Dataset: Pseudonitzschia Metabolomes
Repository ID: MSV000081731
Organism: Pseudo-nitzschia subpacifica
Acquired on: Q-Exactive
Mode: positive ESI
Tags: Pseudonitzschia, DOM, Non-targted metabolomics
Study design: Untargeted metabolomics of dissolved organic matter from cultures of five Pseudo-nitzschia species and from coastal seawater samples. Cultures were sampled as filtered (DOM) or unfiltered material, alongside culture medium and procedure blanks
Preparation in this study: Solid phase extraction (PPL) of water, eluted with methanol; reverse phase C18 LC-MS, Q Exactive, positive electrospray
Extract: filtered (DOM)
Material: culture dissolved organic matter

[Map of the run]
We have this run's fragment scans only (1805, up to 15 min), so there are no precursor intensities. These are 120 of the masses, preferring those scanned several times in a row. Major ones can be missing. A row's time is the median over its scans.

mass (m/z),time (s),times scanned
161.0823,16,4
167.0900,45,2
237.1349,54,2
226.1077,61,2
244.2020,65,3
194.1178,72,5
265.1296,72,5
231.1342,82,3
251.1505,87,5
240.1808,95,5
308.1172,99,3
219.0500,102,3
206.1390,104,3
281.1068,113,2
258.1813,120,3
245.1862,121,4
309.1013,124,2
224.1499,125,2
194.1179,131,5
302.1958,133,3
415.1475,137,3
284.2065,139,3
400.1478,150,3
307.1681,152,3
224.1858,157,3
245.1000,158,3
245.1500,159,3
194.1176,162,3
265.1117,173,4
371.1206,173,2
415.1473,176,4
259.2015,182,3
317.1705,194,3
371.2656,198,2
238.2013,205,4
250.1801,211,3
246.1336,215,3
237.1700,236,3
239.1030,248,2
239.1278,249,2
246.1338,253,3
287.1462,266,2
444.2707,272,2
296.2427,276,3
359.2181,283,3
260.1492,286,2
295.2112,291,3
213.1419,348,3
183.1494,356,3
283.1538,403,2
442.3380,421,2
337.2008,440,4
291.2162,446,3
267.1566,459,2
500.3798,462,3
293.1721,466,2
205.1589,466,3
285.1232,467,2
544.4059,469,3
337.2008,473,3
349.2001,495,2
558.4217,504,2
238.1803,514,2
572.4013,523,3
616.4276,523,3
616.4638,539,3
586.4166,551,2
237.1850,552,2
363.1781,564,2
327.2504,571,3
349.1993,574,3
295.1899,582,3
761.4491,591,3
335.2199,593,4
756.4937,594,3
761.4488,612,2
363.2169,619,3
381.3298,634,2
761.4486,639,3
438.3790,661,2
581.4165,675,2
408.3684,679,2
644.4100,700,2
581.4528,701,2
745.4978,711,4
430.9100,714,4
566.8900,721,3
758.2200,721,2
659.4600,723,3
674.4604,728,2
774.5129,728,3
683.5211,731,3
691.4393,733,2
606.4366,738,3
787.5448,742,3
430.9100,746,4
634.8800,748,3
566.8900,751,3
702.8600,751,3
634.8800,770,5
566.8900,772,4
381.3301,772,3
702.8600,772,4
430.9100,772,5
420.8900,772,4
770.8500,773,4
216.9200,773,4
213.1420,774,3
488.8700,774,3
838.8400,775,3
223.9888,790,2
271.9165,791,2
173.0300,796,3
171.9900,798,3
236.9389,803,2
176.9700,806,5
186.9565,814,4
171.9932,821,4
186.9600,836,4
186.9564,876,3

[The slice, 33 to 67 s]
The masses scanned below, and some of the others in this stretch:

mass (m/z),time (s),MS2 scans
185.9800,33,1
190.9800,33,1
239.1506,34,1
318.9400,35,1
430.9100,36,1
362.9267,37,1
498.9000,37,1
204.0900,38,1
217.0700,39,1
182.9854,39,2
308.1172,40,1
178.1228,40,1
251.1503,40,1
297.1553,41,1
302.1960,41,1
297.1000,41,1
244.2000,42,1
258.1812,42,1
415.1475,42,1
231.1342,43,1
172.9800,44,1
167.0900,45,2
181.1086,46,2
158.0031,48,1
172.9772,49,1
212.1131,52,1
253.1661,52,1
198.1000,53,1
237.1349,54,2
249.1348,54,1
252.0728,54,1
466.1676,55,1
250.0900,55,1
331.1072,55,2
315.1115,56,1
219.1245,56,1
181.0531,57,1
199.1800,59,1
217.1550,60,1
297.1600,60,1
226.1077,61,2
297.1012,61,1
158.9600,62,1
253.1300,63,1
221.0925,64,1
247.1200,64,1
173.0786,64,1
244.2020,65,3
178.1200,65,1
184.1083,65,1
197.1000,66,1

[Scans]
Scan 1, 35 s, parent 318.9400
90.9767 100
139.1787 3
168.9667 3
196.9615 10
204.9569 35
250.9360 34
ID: Reads as inorganic or metal-containing ion. Confidence 0.80.

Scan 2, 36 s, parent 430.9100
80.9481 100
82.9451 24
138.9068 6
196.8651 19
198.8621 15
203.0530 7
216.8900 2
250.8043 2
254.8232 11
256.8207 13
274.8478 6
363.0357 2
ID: Reads as salt cluster ion. Confidence 0.80.

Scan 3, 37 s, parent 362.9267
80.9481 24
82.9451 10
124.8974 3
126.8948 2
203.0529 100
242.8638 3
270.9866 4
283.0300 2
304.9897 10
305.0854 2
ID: Reads as salt cluster ion. A better scan would help confirm this. Confidence 0.78.

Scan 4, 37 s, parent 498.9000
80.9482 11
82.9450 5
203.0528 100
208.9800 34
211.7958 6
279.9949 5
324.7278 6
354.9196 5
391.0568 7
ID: Reads as salt cluster ion. A better scan would help confirm this. Confidence 0.61.

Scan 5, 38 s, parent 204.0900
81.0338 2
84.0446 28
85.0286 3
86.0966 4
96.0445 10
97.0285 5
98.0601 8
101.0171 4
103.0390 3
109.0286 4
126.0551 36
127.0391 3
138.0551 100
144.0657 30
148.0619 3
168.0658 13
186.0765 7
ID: By mass alone: 138.0551 C7H8NO2+, 98.0601 C5H8NO+, 96.0445 C5H6NO+, 84.0446 C4H6NO+.

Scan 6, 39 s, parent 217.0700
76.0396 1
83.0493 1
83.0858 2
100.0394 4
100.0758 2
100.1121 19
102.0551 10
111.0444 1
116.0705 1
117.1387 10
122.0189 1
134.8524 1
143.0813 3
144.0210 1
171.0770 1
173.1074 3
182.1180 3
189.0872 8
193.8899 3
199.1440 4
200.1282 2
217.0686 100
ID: By mass alone: 171.0770 C7H11N2O3+, 143.0813 C6H11N2O2+, 100.0394 C4H6NO2+, 83.0858 C6H11+, 76.0396 C2H6NO2+.

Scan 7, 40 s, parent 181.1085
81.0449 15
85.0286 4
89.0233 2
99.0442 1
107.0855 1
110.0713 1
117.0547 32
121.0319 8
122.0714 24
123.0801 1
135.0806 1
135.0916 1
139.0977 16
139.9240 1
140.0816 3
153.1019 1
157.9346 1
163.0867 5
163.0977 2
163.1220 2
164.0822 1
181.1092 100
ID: Likely formula C8H12N4O ([M+H]+, ion C8H13N4O+). Confidence 0.84.
Candidates for C8H12N4O [M+H]+, with the chance of each: CC(=O)Nc1nc(CN)ncc1C (in silico) 0.04 | CC(=O)Nc1nc(C)ncc1CN (in silico) 0.03 | CC(=O)Nc1nc(C)c(C)c(N)n1 (in silico) 0.03 | CC(=O)NCc1ncc(C)c(N)n1 (in silico) 0.03 | something else 0.87

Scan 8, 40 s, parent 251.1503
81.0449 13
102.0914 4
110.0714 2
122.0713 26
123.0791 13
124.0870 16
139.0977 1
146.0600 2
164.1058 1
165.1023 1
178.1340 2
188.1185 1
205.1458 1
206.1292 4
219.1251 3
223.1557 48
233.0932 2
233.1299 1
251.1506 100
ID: Assigned ions: 223.1557 C11H19N4O+, 124.0870 C6H10N3+, 122.0713 C6H8N3+. Likely formula C12H18N4O2 ([M+H]+, ion C12H19N4O2+). Confidence 0.77. Likely class: Diazines.
Candidates for C12H18N4O2 [M+H]+, with the chance of each: CC(=CCCO)N(C=O)Cc1cnc(C)nc1N 0.20 | CCC(=O)C(C)N(C=O)Cc1cnc(C)nc1N (in silico) 0.06 | something else 0.74

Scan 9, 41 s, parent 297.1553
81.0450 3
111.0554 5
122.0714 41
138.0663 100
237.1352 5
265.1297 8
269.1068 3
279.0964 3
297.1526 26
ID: Formula candidates: C13H21N4O4+ 0.14. By mass alone: 138.0663 C6H8N3O+, 122.0714 C6H8N3+, 111.0554 C5H7N2O+.

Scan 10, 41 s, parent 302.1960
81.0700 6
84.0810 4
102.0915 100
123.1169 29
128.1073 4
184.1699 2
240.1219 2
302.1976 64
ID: Peaks explained: 123.1169 C9H15+, 102.0915 C5H12NO+. Tentatively CC1(C)CC(OC(=O)CCC(=O)O)CC(C)(C)N1CCO or a related isomer (C15H27NO5, [M+H]+). Confidence 0.52.
Candidates for C15H27NO5 [M+H]+, with the chance of each: CC1(C)CC(OC(=O)CCC(=O)O)CC(C)(C)N1CCO 0.38 | CC1(C)CC(O)CC(C)(C)N1CCOC(=O)CCC(=O)O 0.05 | CCON1C(C)(C)CC(OC(=O)CCC(=O)O)CC1(C)C 0.04 | CC(O)N1C(C)(C)CC(OC(=O)CCC(=O)O)CC1(C)C 0.03 | something else 0.50

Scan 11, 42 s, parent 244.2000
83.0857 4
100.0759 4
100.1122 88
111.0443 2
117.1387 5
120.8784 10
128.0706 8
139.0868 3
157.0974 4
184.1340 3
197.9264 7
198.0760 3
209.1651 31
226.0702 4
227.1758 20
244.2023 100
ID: Assigned ions: 227.1758 C12H23N2O2+, 209.1651 C12H21N2O+, 157.0974 C7H13N2O2+, 128.0706 C6H10NO2+, 117.1387 C6H17N2+, 100.1122 C6H14N+. Likely formula C12H25N3O2 ([M+H]+, ion C12H26N3O2+). Confidence 0.82.

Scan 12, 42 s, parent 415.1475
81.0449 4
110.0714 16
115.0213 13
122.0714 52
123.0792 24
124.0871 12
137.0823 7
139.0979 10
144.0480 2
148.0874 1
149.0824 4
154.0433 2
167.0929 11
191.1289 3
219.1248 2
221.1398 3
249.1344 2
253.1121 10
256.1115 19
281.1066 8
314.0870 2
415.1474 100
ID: Formula candidates: C17H27N4O4S2+ 0.40. By mass alone: 167.0929 C7H11N4O+, 139.0979 C6H11N4+, 124.0871 C6H10N3+, 122.0714 C6H8N3+, 110.0714 C5H8N3+.

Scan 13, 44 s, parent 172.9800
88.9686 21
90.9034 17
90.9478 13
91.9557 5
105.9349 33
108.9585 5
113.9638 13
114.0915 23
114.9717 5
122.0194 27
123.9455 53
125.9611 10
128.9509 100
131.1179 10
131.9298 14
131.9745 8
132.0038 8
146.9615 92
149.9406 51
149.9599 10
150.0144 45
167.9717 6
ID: Reads as inorganic or metal-containing ion. Confidence 0.80.

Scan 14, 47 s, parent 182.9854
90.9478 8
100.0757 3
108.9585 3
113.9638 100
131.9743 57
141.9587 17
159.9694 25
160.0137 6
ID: Reads as inorganic or metal-containing ion. Confidence 0.80.

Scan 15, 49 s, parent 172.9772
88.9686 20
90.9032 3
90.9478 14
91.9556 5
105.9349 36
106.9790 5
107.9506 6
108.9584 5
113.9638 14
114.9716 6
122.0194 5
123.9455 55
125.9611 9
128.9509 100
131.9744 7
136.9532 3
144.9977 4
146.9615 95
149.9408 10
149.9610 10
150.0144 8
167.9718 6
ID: Reads as inorganic or metal-containing ion. Confidence 0.80.

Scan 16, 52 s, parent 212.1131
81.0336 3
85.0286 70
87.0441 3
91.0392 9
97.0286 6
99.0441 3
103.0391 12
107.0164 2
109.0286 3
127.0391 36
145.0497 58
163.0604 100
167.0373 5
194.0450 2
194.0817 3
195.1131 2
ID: Peaks explained: 163.0604 C6H11O5+, 145.0497 C6H9O4+, 85.0286 C4H5O2+. Tentatively Methyl beta-galactoside, COC1OC(CO)C(O)C(O)C1O or a related isomer (C7H14O6, [M+NH4]+). Confidence 0.51.

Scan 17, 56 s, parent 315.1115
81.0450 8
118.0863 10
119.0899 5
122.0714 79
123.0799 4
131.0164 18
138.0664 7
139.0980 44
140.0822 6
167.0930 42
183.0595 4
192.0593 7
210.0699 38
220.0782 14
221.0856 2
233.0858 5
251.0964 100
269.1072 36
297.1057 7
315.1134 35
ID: Fragments: 269.1072 C11H17N4O2S+, 251.0964 C11H15N4OS+, 210.0699 C9H12N3OS+, 167.0930 C7H11N4O+, 139.0980 C6H11N4+, 122.0714 C6H8N3+. Tentative composition C12H19N4O4S+. Confidence 0.64.
Candidates for C12H18N4O4S [M+H]+, with the chance of each: CC(=C(CCO)S(=O)O)N(C=O)Cc1cnc(C)nc1N 0.12 | something else 0.88

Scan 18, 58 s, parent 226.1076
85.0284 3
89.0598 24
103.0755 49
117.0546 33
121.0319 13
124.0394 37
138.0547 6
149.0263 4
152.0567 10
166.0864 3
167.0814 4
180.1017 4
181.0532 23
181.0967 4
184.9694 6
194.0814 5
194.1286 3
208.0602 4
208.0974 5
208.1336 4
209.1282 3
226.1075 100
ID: Assigned product ions: 208.0974 C11H14NO3+, 138.0547 C7H8NO2+, 124.0394 C6H6NO2+, 117.0546 C5H9O3+, 103.0755 C5H11O2+, 89.0598 C4H9O2+. Tentative composition C11H16NO4+. Confidence 0.82.

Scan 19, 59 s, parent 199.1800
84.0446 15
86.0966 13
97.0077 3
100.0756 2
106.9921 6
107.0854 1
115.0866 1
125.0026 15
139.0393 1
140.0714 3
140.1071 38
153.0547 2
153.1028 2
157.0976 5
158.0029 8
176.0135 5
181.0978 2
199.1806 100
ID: Tentative composition C11H23N2O+. The call may need more than this one scan. Confidence 0.65.

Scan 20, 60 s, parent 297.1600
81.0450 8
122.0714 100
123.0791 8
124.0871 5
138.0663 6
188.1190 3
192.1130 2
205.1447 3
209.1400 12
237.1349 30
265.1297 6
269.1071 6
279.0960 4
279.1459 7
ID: By mass alone: 122.0714 C6H8N3+, 81.0450 C4H5N2+.

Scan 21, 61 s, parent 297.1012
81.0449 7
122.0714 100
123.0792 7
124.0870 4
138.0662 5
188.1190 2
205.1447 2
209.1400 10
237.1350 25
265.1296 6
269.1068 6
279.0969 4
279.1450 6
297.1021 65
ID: Tentative composition C12H17N4O3S+. A better scan would help confirm this. Confidence 0.73.

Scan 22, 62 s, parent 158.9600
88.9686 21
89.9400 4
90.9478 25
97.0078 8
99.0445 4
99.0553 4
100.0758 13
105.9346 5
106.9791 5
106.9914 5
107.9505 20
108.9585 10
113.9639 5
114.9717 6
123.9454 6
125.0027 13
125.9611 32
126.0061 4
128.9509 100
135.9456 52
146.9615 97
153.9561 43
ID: Reads as inorganic or metal-containing ion. Confidence 0.80.

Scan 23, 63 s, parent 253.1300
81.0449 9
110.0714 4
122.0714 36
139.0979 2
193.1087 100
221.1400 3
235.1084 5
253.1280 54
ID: Formula candidates: C11H17N4O3+ 0.72. If right, neutral C11H16N4O3, [M+H]+. Assuming C11H17N4O3+: fragments: 193.1087 C9H13N4O+, 122.0714 C6H8N3+. Mass differences fit C2H4O2 to 193.1087.

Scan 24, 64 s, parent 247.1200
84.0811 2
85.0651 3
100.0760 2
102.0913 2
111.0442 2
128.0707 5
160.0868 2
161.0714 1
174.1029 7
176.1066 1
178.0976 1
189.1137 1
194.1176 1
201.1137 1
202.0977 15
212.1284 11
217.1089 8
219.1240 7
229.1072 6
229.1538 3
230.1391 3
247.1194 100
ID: Peaks explained: 217.1089 C11H13N4O+, 202.0977 C11H12N3O+, 174.1029 C10H12N3+. Likely formula C12H14N4O2 ([M+H]+, ion C12H15N4O2+). Confidence 0.74.

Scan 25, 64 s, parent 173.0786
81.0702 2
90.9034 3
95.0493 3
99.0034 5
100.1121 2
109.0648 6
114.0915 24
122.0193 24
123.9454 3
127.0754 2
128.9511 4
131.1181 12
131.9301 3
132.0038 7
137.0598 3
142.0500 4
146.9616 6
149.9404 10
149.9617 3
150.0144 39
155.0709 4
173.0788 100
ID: Tentative composition C6H14NaO4+. A better scan would help confirm this.

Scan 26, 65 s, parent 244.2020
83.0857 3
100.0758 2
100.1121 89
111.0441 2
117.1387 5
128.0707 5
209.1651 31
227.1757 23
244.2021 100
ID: Peaks explained: 227.1757 C12H23N2O2+, 209.1651 C12H21N2O+, 100.1121 C6H14N+. Tentatively N'-(6-aminohexyl)hexanediamide, NCCCCCCNC(=O)CCCCC(N)=O (C12H25N3O2, [M+H]+). Confidence 0.52.
Candidates for C12H25N3O2 [M+H]+, with the chance of each: N'-(6-aminohexyl)hexanediamide, NCCCCCCNC(=O)CCCCC(N)=O 0.52 | something else 0.48

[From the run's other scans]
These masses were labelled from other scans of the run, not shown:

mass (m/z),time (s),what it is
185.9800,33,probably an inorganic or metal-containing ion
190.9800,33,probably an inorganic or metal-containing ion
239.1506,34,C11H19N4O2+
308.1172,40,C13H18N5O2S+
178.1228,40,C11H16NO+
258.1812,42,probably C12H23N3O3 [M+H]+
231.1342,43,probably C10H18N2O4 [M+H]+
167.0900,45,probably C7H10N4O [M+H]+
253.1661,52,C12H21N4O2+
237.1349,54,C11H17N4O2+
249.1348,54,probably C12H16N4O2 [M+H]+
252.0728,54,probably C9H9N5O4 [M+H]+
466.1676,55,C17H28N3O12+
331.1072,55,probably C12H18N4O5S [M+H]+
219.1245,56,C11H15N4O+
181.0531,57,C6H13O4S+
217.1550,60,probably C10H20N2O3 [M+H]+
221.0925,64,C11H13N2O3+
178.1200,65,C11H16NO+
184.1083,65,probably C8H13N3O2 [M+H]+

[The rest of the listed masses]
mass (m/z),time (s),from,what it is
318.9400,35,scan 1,probably an inorganic or metal-containing ion
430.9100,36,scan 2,probably a salt cluster ion
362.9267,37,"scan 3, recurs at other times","probably a salt cluster ion (perhaps background, or a peak's tail)"
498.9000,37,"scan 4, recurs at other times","probably a salt cluster ion (perhaps background, or a peak's tail)"
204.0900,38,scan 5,unknown
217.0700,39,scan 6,unknown
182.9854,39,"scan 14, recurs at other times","probably an inorganic or metal-containing ion (perhaps background, or a peak's tail)"
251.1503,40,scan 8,probably C12H18N4O2 [M+H]+
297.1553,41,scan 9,unknown
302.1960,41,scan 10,"tentatively CC1(C)CC(OC(=O)CCC(=O)O)CC(C)(C)N1CCO or an isomer, C15H27NO5 [M+H]+, usually a lab contaminant"
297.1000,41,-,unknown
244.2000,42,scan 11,probably C12H25N3O2 [M+H]+
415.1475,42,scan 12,unknown
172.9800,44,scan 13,probably an inorganic or metal-containing ion
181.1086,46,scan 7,probably C8H12N4O [M+H]+
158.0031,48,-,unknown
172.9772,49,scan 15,probably an inorganic or metal-containing ion
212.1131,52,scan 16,"tentatively Methyl beta-galactoside or an isomer, C7H14O6 [M+NH4]+"
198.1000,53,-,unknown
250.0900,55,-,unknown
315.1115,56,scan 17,tentatively C12H19N4O4S+
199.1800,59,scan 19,tentatively C11H23N2O+
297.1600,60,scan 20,unknown
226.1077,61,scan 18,tentatively C11H16NO4+
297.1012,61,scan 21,tentatively C12H17N4O3S+
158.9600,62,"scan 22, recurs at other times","probably an inorganic or metal-containing ion (perhaps background, or a peak's tail)"
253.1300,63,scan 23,unknown
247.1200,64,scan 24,probably C12H14N4O2 [M+H]+
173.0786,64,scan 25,tentatively C6H14NaO4+
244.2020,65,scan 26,"tentatively N'-(6-aminohexyl)hexanediamide, C12H25N3O2 [M+H]+, usually a lab contaminant"
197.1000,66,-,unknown